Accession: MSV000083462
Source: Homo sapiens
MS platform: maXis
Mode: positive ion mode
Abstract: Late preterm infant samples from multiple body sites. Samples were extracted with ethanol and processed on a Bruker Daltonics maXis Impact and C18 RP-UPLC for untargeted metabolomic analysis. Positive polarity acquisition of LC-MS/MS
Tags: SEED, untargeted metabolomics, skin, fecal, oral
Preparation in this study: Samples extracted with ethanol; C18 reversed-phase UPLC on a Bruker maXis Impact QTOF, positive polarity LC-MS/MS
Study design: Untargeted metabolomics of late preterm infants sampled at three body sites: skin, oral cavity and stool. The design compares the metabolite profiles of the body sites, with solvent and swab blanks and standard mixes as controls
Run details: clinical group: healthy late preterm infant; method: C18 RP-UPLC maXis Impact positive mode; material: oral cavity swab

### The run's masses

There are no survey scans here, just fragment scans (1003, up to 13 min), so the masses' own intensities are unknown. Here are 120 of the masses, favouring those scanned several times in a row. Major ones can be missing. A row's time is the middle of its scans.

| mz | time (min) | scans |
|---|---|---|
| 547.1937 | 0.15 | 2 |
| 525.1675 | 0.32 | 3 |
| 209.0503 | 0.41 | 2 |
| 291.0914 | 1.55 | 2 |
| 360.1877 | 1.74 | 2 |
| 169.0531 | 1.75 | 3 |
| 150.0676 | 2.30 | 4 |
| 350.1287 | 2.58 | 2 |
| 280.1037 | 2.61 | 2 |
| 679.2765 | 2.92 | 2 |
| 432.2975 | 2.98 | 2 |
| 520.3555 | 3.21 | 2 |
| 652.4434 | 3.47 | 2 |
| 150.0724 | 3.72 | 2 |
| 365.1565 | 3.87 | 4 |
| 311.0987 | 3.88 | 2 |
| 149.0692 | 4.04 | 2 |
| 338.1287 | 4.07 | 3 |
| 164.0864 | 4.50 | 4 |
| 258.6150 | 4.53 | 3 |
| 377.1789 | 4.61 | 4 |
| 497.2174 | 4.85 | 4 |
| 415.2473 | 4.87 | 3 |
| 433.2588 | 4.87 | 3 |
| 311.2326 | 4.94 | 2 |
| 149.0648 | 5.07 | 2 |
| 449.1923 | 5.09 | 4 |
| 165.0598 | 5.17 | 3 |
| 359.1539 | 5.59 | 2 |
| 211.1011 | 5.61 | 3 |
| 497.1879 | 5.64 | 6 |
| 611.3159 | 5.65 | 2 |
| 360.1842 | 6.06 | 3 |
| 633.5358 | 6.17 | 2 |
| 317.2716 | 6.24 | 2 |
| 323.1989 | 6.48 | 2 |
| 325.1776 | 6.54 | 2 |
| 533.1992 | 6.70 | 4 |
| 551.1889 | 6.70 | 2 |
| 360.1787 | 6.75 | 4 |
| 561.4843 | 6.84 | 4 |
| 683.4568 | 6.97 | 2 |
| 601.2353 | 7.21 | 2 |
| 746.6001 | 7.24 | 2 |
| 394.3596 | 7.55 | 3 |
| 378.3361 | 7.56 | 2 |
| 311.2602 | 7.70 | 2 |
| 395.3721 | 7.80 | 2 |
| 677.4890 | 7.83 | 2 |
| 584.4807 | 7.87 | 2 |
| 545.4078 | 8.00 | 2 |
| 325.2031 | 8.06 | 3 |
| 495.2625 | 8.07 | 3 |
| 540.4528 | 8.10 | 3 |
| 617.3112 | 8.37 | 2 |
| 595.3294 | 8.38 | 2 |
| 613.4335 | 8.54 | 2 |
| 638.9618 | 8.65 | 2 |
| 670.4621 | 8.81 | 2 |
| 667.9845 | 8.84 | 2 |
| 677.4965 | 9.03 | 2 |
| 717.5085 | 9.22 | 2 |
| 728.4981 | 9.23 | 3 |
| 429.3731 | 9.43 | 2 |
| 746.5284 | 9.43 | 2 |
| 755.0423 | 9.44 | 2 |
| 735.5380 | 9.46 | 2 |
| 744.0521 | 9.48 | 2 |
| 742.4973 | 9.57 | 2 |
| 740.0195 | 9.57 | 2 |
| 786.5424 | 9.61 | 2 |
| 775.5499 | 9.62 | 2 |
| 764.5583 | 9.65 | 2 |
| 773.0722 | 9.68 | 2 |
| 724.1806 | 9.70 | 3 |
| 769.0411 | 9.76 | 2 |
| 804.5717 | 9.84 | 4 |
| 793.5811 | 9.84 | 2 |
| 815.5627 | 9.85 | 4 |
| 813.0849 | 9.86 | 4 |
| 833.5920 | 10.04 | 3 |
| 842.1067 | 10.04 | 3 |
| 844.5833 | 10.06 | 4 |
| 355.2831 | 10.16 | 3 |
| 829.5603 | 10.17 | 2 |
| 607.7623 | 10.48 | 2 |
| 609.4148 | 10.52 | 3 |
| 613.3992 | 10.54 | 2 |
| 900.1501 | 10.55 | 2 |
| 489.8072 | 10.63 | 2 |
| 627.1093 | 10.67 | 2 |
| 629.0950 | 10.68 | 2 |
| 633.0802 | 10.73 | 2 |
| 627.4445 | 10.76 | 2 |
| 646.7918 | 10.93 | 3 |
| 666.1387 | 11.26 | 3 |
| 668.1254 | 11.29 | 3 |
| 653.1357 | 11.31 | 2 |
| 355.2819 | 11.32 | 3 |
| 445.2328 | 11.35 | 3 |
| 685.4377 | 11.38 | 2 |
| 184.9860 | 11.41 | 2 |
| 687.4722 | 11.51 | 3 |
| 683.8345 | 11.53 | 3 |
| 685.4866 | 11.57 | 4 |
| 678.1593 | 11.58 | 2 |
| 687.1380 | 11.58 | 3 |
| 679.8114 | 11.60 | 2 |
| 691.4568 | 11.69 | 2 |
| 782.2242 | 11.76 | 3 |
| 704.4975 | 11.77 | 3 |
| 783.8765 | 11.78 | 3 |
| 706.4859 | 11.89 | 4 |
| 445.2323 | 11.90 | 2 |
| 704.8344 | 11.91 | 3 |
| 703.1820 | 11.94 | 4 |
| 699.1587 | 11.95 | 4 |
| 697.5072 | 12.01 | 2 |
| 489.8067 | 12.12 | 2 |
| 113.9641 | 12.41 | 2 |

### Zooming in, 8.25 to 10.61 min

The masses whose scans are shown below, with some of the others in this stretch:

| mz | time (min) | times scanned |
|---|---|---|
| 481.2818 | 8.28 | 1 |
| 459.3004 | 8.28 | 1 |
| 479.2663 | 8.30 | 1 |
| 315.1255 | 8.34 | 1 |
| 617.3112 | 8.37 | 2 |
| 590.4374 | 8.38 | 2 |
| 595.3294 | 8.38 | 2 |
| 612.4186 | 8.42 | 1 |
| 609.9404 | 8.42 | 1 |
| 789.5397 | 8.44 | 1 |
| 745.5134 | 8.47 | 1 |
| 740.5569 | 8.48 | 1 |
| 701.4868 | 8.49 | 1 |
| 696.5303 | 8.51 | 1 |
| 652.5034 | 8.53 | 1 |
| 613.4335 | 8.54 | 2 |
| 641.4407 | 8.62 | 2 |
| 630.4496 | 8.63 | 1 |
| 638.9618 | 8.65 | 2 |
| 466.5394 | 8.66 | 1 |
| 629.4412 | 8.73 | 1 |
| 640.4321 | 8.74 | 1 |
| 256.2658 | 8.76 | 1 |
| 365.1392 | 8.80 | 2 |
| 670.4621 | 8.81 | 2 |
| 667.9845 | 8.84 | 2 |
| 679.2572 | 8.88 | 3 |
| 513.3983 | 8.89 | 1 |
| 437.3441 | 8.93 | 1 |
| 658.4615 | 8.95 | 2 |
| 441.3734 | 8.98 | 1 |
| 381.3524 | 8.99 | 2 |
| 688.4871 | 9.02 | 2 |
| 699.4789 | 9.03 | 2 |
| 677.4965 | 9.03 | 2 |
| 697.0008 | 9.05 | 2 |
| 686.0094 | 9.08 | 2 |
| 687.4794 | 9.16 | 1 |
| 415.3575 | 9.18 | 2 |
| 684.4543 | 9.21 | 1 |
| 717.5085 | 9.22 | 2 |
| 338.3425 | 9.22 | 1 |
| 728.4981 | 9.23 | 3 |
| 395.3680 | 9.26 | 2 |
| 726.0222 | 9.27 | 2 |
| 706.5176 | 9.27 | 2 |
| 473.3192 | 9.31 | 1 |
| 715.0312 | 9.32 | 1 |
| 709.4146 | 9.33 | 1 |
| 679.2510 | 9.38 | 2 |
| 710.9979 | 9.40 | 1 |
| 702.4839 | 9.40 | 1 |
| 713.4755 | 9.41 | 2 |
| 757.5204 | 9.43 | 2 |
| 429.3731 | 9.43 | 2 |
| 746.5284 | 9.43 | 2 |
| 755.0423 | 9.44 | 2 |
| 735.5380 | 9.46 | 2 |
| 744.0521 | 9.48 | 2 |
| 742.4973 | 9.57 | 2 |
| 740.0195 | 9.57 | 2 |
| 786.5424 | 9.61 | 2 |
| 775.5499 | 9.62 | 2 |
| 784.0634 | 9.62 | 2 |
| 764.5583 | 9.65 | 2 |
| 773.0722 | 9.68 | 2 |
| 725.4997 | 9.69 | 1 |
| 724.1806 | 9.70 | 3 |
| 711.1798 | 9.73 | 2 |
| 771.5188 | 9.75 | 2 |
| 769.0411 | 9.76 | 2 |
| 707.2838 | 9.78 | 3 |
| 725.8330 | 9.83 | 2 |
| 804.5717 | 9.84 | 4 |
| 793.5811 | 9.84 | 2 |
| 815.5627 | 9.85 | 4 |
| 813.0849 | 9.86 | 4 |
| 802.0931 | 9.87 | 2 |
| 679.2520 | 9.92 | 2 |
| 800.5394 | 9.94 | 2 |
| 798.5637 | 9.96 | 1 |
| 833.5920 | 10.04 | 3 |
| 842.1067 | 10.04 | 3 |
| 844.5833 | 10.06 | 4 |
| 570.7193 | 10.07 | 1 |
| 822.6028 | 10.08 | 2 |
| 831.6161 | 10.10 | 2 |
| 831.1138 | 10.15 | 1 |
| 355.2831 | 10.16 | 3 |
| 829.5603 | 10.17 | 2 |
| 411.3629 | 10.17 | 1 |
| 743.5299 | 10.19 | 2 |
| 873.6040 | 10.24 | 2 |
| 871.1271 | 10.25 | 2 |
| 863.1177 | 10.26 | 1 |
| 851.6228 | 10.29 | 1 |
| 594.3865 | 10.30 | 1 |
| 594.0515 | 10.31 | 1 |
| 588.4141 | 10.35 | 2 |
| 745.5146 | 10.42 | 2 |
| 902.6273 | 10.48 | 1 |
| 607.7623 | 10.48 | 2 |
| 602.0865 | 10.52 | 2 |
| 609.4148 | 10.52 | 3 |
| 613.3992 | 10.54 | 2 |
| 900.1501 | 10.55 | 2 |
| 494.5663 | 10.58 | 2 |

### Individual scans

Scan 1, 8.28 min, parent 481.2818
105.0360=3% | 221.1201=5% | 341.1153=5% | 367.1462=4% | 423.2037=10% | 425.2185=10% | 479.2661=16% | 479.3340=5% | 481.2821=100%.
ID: Best ion formula, uncertain: C32H37N2O2+. This scan alone may not settle the call.

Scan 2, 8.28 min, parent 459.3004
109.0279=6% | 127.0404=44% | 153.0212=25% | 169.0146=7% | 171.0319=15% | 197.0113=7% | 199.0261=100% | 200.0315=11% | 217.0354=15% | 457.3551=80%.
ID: C24H43O8+; most likely C24H42O8 as [M+H]+. No structure assigned. This scan alone may not settle the call. (p = 0.80).
Possible structures for C24H42O8 [M+H]+ (probability):
- tetrabutyl butane-1,2,3,4-tetracarboxylate, CCCCOC(=O)CC(C(=O)OCCCC)C(CC(=O)OCCCC)C(=O)OCCCC: 27%
- tetrakis(2-methylpropyl) butane-1,2,3,4-tetracarboxylate, CC(C)COC(=O)CC(C(=O)OCC(C)C)C(CC(=O)OCC(C)C)C(=O)OCC(C)C: 9%
- tetrabutan-2-yl butane-1,2,3,4-tetracarboxylate, CCC(C)OC(=O)CC(C(=O)OC(C)CC)C(CC(=O)OC(C)CC)C(=O)OC(C)CC: 3%
- other: 61%
Annotated peaks:
- m/z 109.0279 C6H5O2+
- m/z 127.0404 C6H7O3+
- m/z 169.0146 C7H5O5+
- m/z 199.0261 C8H7O6+
- m/z 217.0354 C8H9O7+

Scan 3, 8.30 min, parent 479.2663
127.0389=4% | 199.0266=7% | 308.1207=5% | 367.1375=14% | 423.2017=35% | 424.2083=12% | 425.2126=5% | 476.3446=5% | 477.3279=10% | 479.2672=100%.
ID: Neutral losses: C4H8 to 423.2017. No confident formula. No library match.

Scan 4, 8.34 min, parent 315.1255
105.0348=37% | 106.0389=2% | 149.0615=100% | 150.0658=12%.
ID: [M+H]+ of C18H18O5; probably Diethylene glycol dibenzoate, O=C(OCCOCCOC(=O)c1ccccc1)c1ccccc1 or a near isomer. (p = 0.89).
Possible structures for C18H18O5 [M+H]+ (probability):
- Diethylene glycol dibenzoate, O=C(OCCOCCOC(=O)c1ccccc1)c1ccccc1: 45%
- other: 55%
Annotated peaks:
- m/z 105.0348 C7H5O+
- m/z 149.0615 C9H9O2+

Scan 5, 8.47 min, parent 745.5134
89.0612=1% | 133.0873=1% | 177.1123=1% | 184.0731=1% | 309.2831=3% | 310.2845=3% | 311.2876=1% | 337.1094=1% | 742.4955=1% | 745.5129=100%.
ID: Best ion formula, uncertain: C38H74NaO12+. Another ion of the same compound would help confirm this. (p = 0.65).
Annotated peaks:
- m/z 89.0612 C4H9O2+
- m/z 133.0873 C6H13O3+
- m/z 177.1123 C8H17O4+
- m/z 309.2831 C20H37O2+
- m/z 745.5129 C38H74NaO12+ precursor

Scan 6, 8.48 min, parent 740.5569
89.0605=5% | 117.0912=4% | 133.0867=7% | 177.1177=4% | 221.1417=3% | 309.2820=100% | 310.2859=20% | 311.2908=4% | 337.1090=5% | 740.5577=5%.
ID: C38H78NO12+; most likely C38H74O12 as [M+NH4]+. No structure assigned. This scan alone may not settle the call. (p = 0.87).
Possible structures for C38H74O12 [M+NH4]+ (probability):
- CCCCCCCCC=CCCCCCCCC(=O)OCCOCCOCCOCCOCCOCCOCCOCCOCCOCCO (in silico): 18%
- other: 82%
Annotated peaks:
- m/z 89.0605 C4H9O2+
- m/z 133.0867 C6H13O3+
- m/z 309.2820 C20H37O2+
- m/z 740.5577 C38H78NO12+ precursor

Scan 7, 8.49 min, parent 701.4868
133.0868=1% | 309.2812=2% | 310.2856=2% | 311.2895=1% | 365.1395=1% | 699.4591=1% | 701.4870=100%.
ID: [M+Na]+ of C36H70O11; a weak lead is CCCCCCCCC=CCCCCCCCC(=O)OCCOCCOCCOCCOCCOCCOCCOCCOCCO or something close to it. (p = 0.59).
Annotated peaks:
- m/z 133.0868 C6H13O3+
- m/z 309.2812 C20H37O2+
- m/z 701.4870 C36H70NaO11+ precursor

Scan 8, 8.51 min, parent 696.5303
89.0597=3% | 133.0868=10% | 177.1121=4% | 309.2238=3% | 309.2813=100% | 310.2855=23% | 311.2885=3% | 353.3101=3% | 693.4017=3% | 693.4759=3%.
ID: Comes out with scan 7, and the two masses fit one molecule, C36H70O11, as [M+Na]+ there and [M+NH4]+ here. [M+NH4]+ of C36H70O11; a weak lead is CCCCCCCCC=CCCCCCCCC(=O)OCCOCCOCCOCCOCCOCCOCCOCCOCCO or something close to it. (p = 0.55).
Annotated peaks:
- m/z 133.0868 C6H13O3+
- m/z 177.1121 C8H17O4+
- m/z 309.2813 C20H37O2+

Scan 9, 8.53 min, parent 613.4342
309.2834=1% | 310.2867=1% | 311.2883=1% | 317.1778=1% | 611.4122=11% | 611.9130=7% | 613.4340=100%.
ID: Ion formula C32H62NaO9+; adduct and structure open. Another ion of the same compound would help confirm this.

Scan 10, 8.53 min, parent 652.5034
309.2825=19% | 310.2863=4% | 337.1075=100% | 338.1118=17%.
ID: Ion formula C34H70NO10+; adduct and structure open.

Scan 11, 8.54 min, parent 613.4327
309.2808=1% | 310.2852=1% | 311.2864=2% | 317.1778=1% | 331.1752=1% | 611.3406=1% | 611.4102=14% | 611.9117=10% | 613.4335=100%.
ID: Ion formula C32H62NaO9+; adduct and structure open. Another ion of the same compound would help confirm this.

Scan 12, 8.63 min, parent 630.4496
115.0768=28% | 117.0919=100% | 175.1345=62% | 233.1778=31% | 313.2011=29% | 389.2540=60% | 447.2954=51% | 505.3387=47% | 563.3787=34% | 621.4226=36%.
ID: Best ion formula, uncertain: C32H65NNaO9+. Another ion of the same compound would help confirm this. (p = 0.77).
Annotated peaks:
- m/z 115.0768 C6H11O2+
- m/z 117.0919 C6H13O2+
- m/z 175.1345 C9H19O3+

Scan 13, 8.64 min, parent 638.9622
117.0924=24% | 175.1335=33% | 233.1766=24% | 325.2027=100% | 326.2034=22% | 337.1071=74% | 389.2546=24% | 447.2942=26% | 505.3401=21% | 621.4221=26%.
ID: No confident formula. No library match.

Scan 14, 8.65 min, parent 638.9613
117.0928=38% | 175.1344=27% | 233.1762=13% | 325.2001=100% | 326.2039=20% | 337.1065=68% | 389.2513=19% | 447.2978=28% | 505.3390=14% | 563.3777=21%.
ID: Small ions: 117.0928 C6H13O2+. No confident formula. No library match.

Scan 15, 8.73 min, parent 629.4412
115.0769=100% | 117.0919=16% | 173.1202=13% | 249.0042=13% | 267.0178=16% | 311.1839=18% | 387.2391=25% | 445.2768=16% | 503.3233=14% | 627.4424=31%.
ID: Best ion formula, uncertain: C36H62NaO7+. This scan alone may not settle the call. (p = 0.72).
Annotated peaks:
- m/z 115.0769 C6H11O2+
- m/z 117.0919 C6H13O2+

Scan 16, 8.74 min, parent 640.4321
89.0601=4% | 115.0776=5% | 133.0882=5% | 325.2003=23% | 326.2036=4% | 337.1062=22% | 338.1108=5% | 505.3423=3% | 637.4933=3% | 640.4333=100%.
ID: Small ions: 89.0601 C4H9O2+. Commonly read as 89.0601 (polyethylene glycol unit), though other structures fit. Ranked ion formulas (unconfirmed): C35H63NO7P+, score 0.28. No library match.

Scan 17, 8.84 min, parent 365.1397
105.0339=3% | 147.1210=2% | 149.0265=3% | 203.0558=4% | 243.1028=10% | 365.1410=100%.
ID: Best ion formula, uncertain: C20H22NaO5+. This scan alone may not settle the call. (p = 0.72).
Annotated peaks:
- m/z 105.0339 C7H5O+
- m/z 243.1028 C15H15O3+
- m/z 365.1410 C20H22NaO5+ precursor

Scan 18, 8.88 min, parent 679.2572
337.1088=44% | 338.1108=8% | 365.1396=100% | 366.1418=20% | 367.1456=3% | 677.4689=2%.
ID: Ranked ion formulas (unconfirmed): C33H43O15+, score 0.34; C28H43N2O17+, score 0.11; C31H44NaO15+, score 0.09. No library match.

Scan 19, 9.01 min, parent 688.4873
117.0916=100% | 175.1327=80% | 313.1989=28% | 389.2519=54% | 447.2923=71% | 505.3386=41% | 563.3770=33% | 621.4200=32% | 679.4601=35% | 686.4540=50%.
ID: No confident formula. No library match.

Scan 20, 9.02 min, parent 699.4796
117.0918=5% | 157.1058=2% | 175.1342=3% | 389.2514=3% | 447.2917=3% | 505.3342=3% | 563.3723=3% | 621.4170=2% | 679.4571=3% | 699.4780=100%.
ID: Tentatively the lipid PC 30:4 (C38H68NO8P, [M+H]+). What was isolated is the M+1 isotope of that ion. (p = 0.52)

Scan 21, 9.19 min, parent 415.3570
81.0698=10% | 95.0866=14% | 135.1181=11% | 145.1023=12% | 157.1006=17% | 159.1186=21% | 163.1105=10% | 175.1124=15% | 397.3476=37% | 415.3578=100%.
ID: C28H47O2+; most likely C28H46O2 as [M+H]+. No structure assigned. (p = 0.82).
Possible structures for C28H46O2 [M+H]+ (probability):
- CC(C)C(C)CCC(C)C1CCC2C3C(C=O)=C4CC(O)CCC4(C)C3CCC12C: 23%
- CCC(CCCC1CCC2C3C(=O)C=C4CC(O)CCC4(C)C3CCC12C)C(C)C: 9%
- CC(CCCC(C)(C)C)C1CCC2C3C(=O)C=C4CC(O)CCC4(C)C3CCC12C: 8%
- 7-Ketocampesterol, CC(C)C(C)CCC(C)C1CCC2C3C(=O)C=C4CC(O)CCC4(C)C3CCC12C: 5%
- CC(C)CCCC(C)C1CCC2C3CC=C4CC(O)CC(C=O)C4(C)C3CCC12C: 4%
- other: 51%
Annotated peaks:
- m/z 81.0698 C6H9+
- m/z 95.0866 C7H11+
- m/z 135.1181 C10H15+
- m/z 145.1023 C11H13+
- m/z 157.1006 C12H13+
- m/z 159.1186 C12H15+
- m/z 163.1105 C11H15O+
- m/z 175.1124 C12H15O+
- m/z 397.3476 C28H45O+
- m/z 415.3578 C28H47O2+ precursor

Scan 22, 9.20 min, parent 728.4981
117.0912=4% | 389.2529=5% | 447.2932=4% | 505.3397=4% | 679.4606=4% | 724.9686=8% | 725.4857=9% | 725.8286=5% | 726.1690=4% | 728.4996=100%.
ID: No confident formula. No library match.

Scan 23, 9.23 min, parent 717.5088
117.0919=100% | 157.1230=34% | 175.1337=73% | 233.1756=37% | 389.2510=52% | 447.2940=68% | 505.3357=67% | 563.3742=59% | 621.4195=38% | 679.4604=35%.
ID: Ranked ion formulas (unconfirmed): C46H69O6+, score 0.15. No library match.

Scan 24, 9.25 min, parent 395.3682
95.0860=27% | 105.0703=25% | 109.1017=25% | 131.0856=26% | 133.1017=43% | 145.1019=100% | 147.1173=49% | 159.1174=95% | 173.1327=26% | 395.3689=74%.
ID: C29H47+; most likely C29H50O2 as [M+H-2H2O]+. No structure assigned. (p = 0.90). Class: Steroids and steroid derivatives.
Annotated peaks:
- m/z 95.0860 C7H11+
- m/z 105.0703 C8H9+
- m/z 109.1017 C8H13+
- m/z 131.0856 C10H11+
- m/z 133.1017 C10H13+
- m/z 145.1019 C11H13+
- m/z 147.1173 C11H15+
- m/z 159.1174 C12H15+
- m/z 173.1327 C13H17+
- m/z 395.3689 C29H47+ precursor

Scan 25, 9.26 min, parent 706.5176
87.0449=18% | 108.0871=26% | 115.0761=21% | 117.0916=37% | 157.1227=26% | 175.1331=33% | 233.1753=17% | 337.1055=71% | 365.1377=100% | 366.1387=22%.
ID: Best ion formula, uncertain: C41H73NO6P+. Another ion of the same compound would help confirm this.

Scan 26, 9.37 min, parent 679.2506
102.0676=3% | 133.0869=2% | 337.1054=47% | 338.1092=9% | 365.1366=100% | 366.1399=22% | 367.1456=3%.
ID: Ranked ion formulas (unconfirmed): C40H39O10+, score 0.09; C29H43O18+, score 0.08. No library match.

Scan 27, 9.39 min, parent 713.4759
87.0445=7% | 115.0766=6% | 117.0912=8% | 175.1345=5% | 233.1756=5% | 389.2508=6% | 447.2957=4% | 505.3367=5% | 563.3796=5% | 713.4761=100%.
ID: Small ions: 87.0445 C4H7O2+. No confident formula. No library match.

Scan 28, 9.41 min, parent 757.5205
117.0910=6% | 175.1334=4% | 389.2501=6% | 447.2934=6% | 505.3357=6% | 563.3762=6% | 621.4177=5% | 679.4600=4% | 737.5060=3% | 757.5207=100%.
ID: Best ion formula, uncertain: C42H75N2NaO6P+. Another ion of the same compound would help confirm this. (p = 0.83).
Annotated peaks:
- m/z 117.0910 C6H13O2+
- m/z 175.1334 C9H19O3+
- m/z 447.2934 C20H45N2NaO5P+
- m/z 757.5207 C42H75N2NaO6P+ precursor

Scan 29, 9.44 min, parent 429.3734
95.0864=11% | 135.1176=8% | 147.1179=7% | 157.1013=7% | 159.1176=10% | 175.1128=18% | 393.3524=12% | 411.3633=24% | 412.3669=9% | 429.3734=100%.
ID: [M+H]+ of C29H48O2; a weak lead is CCC(CCC(C)C1CCC2C3C(=O)C=C4CC(O)CCC4(C)C3CCC12C)C(C)C or something close to it. (p = 0.51). Class: Steroids and steroid derivatives.
Possible structures for C29H48O2 [M+H]+ (probability):
- CCC(CCC(C)C1CCC2C3C(=O)C=C4CC(O)CCC4(C)C3CCC12C)C(C)C: 24%
- 6alpha-hydroxystigmast-4-en-3-one, CCC(CCC(C)C1CCC2C3CC(O)C4=CC(=O)CCC4(C)C3CCC12C)C(C)C: 10%
- CCC(CCC(C)C1CCC2C3C(C=O)=C4CC(O)CCC4(C)C3CCC12C)C(C)C: 5%
- other: 61%
Annotated peaks:
- m/z 95.0864 C7H11+
- m/z 135.1176 C10H15+
- m/z 147.1179 C11H15+
- m/z 157.1013 C12H13+
- m/z 159.1176 C12H15+
- m/z 175.1128 C12H15O+
- m/z 393.3524 C29H45+
- m/z 411.3633 C29H47O+
- m/z 429.3734 C29H49O2+ precursor

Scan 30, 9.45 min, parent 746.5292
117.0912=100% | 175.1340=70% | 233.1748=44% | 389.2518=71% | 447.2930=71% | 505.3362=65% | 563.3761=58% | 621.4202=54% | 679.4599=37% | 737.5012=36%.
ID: Ranked ion formulas (unconfirmed): C40H77NO9P+, score 0.16. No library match.

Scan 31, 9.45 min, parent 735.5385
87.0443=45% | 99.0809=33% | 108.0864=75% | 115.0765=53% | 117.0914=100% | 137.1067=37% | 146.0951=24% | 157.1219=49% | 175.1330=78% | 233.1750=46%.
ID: Best ion formula, uncertain: C42H76N2O6P+. This scan alone may not settle the call. (p = 0.80).
Annotated peaks:
- m/z 87.0443 C4H7O2+
- m/z 99.0809 C6H11O+
- m/z 115.0765 C6H11O2+
- m/z 117.0914 C6H13O2+
- m/z 137.1067 C8H13N2+
- m/z 146.0951 C10H12N+
- m/z 157.1219 C9H17O2+
- m/z 175.1330 C9H19O3+

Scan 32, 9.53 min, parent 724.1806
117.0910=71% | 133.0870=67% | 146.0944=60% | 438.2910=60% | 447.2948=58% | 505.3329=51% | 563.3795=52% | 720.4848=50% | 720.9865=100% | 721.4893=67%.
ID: No confident formula. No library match.

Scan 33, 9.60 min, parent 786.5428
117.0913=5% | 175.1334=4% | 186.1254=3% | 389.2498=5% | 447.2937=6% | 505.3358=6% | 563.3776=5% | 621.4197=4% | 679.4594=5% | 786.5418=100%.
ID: Best ion formula, uncertain: C44H78NNaO7P+. Another ion of the same compound would help confirm this. (p = 0.79).
Annotated peaks:
- m/z 117.0913 C6H13O2+
- m/z 175.1334 C9H19O3+
- m/z 186.1254 C11H17NNa+
- m/z 786.5418 C44H78NNaO7P+ precursor

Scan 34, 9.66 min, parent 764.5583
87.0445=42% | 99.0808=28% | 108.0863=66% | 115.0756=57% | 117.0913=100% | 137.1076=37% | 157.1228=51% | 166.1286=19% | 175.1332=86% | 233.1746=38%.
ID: Best ion formula, uncertain: C44H79NO7P+. This scan alone may not settle the call. (p = 0.77).
Annotated peaks:
- m/z 87.0445 C4H7O2+
- m/z 99.0808 C6H11O+
- m/z 115.0756 C6H11O2+
- m/z 117.0913 C6H13O2+
- m/z 157.1228 C9H17O2+
- m/z 175.1332 C9H19O3+
- m/z 233.1746 C12H25O4+

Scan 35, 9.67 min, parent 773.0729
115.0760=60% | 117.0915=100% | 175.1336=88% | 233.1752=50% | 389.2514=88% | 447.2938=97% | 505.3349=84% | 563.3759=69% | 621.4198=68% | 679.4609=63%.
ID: No confident formula. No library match.

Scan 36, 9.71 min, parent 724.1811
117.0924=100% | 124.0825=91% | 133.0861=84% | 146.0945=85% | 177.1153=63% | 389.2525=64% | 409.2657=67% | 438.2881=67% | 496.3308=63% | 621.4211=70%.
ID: No confident formula. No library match.

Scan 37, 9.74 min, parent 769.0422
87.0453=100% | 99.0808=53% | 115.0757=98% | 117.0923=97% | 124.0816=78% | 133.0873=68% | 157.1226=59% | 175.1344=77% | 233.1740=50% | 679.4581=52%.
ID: Small ions: 87.0453 C4H7O2+. No confident formula. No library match.

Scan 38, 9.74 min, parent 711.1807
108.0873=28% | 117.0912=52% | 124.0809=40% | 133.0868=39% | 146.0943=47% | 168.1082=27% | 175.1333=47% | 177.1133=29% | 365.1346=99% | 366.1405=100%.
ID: No confident formula. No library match.

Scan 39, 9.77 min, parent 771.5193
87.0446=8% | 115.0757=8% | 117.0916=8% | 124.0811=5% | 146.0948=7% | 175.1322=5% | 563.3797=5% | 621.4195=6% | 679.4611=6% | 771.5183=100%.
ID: Small ions: 87.0446 C4H7O2+. No confident formula. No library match.

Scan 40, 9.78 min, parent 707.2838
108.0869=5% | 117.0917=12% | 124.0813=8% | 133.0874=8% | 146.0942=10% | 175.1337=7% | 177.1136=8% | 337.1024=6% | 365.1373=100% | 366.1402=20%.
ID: [2M+Na]+ of C20H22O5; best candidate, uncertain: Di(propylene glycol) dibenzoate, CC(COCC(C)OC(=O)c1ccccc1)OC(=O)c1ccccc1. Another ion of the same compound would help confirm this. (p = 0.53).
Annotated peaks:
- m/z 117.0917 C6H13O2+
- m/z 175.1337 C9H19O3+

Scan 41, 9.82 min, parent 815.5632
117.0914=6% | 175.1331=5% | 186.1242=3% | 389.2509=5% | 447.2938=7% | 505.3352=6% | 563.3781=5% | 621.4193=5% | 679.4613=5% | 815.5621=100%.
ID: Best ion formula, uncertain: C46H81NaO8P+. Another ion of the same compound would help confirm this. (p = 0.68).
Annotated peaks:
- m/z 117.0914 C6H13O2+
- m/z 175.1331 C9H19O3+
- m/z 815.5621 C46H81NaO8P+ precursor

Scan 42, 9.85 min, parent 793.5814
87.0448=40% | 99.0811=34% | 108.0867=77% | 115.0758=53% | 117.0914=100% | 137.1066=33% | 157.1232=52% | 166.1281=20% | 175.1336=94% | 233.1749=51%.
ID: Small ions: 87.0448 C4H7O2+. No confident formula. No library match.

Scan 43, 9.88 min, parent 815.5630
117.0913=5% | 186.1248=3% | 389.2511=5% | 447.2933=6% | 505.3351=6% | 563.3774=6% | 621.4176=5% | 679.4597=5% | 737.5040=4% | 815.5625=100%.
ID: Best ion formula, uncertain: C46H81NaO8P+. Another ion of the same compound would help confirm this.

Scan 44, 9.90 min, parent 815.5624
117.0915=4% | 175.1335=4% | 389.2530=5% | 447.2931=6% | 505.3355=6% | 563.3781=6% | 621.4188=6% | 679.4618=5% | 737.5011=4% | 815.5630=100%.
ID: Best ion formula, uncertain: C46H81NaO8P+. Another ion of the same compound would help confirm this.

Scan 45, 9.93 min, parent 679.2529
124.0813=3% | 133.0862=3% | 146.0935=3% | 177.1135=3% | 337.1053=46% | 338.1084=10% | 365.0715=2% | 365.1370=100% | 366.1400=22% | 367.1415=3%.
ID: No confident formula. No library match.

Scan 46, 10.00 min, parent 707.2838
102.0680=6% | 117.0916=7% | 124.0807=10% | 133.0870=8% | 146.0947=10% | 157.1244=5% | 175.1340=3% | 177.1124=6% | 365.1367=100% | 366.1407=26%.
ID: [2M+Na]+ of C20H22O5; a weak lead is Di(propylene glycol) dibenzoate, CC(COCC(C)OC(=O)c1ccccc1)OC(=O)c1ccccc1 or something close to it. Another ion of the same compound would help confirm this. (p = 0.69).
Annotated peaks:
- m/z 117.0916 C6H13O2+
- m/z 157.1244 C9H17O2+

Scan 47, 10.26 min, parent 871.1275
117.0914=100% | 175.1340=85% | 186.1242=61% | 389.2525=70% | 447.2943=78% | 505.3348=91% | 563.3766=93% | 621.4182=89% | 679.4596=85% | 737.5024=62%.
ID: No confident formula. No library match.

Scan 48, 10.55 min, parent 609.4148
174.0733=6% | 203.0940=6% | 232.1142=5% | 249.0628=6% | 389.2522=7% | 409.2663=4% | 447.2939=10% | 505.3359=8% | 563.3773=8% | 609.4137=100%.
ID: Neutral losses: C2H6O to 563.3773. No confident formula. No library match.

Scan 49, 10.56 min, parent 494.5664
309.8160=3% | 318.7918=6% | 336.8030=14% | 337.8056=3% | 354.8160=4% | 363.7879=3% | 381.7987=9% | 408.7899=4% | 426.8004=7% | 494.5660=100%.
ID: Reads as inorganic or metal-containing ion. (p = 0.80)

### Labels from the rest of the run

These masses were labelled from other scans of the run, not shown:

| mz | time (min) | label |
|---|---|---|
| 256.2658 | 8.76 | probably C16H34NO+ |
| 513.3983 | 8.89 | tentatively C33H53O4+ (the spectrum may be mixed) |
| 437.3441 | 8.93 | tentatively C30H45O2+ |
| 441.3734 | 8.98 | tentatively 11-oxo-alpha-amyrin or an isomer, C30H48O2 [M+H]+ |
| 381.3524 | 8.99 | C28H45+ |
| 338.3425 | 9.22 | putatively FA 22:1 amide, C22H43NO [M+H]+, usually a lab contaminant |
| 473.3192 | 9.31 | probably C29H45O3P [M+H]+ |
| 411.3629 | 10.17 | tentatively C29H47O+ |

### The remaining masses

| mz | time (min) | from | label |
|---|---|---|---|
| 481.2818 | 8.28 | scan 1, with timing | tentatively C32H37N2O2+, though it may just be [M+Na]+ of the molecule that gives 459.3004 (C24H42O8) |
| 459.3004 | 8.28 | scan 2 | probably C24H42O8 [M+H]+ |
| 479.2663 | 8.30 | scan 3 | unknown |
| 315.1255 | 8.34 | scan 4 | likely Diethylene glycol dibenzoate or an isomer, C18H18O5 [M+H]+, usually a lab contaminant |
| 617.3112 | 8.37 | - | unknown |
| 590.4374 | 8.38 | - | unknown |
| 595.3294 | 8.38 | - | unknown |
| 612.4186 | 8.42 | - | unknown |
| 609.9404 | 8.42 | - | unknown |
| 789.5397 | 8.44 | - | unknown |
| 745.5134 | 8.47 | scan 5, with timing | probably [M+Na]+ of the molecule that gives 740.5569 (C38H74O12) |
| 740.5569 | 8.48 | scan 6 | probably C38H74O12 [M+NH4]+ |
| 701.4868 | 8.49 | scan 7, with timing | probably [M+Na]+ of the molecule that gives 696.5303 (C36H70O11), usually a lab contaminant |
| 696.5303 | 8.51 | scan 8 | tentatively CCCCCCCCC=CCCCCCCCC(=O)OCCOCCOCCOCCOCCOCCOCCOCCOCCO or an isomer, C36H70O11 [M+NH4]+, usually a lab contaminant |
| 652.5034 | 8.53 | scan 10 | probably C34H70NO10+ |
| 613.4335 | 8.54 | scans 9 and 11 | probably C32H62NaO9+ |
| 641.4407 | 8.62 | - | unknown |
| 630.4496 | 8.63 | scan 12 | tentatively C32H65NNaO9+ |
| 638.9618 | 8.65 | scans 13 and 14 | unknown |
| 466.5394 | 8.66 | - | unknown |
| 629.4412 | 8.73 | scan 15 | tentatively C36H62NaO7+ |
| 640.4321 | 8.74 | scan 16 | unknown |
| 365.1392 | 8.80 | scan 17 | tentatively C20H22NaO5+ |
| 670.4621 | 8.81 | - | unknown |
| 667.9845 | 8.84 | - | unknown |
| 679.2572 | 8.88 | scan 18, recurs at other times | unknown (perhaps background, or a peak's tail) |
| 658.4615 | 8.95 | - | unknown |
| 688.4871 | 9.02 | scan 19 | unknown |
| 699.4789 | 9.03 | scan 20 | perhaps an isotope peak of C38H69NO8P+ |
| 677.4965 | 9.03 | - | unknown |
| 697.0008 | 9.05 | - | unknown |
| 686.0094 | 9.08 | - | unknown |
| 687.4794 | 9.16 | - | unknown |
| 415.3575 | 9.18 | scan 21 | probably C28H46O2 [M+H]+ |
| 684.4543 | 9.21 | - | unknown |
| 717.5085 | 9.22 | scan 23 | unknown |
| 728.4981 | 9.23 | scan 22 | unknown |
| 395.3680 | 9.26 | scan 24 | probably C29H50O2 [M+H-2H2O]+ |
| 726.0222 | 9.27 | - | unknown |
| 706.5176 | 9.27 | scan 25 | tentatively C41H73NO6P+ |
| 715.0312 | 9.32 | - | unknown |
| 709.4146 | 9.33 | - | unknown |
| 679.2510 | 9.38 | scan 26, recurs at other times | unknown (perhaps background, or a peak's tail) |
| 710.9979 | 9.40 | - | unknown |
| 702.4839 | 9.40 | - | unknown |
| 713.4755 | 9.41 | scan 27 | unknown |
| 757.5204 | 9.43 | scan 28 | tentatively C42H75N2NaO6P+ |
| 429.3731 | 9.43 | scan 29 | tentatively CCC(CCC(C)C1CCC2C3C(=O)C=C4CC(O)CCC4(C)C3CCC12C)C(C)C or an isomer, C29H48O2 [M+H]+ |
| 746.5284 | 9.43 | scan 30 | unknown |
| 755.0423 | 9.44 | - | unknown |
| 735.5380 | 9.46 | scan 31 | tentatively C42H76N2O6P+ |
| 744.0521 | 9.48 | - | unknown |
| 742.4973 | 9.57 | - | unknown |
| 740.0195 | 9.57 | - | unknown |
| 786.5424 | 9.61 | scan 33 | tentatively C44H78NNaO7P+ |
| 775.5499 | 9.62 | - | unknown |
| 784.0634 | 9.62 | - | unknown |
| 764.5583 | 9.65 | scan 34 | tentatively C44H79NO7P+ |
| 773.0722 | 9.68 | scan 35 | unknown |
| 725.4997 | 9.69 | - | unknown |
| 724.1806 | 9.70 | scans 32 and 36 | unknown |
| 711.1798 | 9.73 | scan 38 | unknown |
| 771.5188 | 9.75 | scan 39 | unknown |
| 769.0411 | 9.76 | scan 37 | unknown |
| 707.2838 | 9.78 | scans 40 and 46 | tentatively Di(propylene glycol) dibenzoate, C20H22O5 [2M+Na]+, usually a lab contaminant |
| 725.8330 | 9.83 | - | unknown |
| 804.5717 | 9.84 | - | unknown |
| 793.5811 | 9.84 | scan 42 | unknown |
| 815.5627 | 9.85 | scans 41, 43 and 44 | tentatively C46H81NaO8P+ |
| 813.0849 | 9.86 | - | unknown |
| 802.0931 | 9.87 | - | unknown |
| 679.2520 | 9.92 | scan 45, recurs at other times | unknown (perhaps background, or a peak's tail) |
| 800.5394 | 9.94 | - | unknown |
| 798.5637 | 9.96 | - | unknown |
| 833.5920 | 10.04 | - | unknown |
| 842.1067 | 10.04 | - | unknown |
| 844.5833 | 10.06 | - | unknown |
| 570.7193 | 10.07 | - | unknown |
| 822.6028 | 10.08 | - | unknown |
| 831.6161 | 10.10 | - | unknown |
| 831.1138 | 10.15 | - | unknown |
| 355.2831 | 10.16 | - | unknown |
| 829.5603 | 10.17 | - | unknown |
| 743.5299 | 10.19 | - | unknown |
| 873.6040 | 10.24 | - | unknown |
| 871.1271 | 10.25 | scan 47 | unknown |
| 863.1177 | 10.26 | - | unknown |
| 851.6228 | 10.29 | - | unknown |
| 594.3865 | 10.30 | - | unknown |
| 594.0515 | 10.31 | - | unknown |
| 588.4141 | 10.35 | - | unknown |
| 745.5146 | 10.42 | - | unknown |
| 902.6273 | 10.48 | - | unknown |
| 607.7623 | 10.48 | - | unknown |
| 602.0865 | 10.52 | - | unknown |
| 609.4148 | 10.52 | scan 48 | unknown |
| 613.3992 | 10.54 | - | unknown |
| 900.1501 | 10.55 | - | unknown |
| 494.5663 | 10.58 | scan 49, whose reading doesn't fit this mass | unknown |

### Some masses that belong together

- At 8.48 min, 2 masses probably come from one molecule, C38H74O12: 740.5569 [M+NH4]+ and 745.5134 [M+Na]+.
- At 8.51 min, 2 masses probably come from one molecule, tentatively CCCCCCCCC=CCCCCCCCC(=O)OCCOCCOCCOCCOCCOCCOCCOCCOCCO or an isomer (C36H70O11), usually a lab contaminant: 696.5303 [M+NH4]+ and 701.4868 [M+Na]+.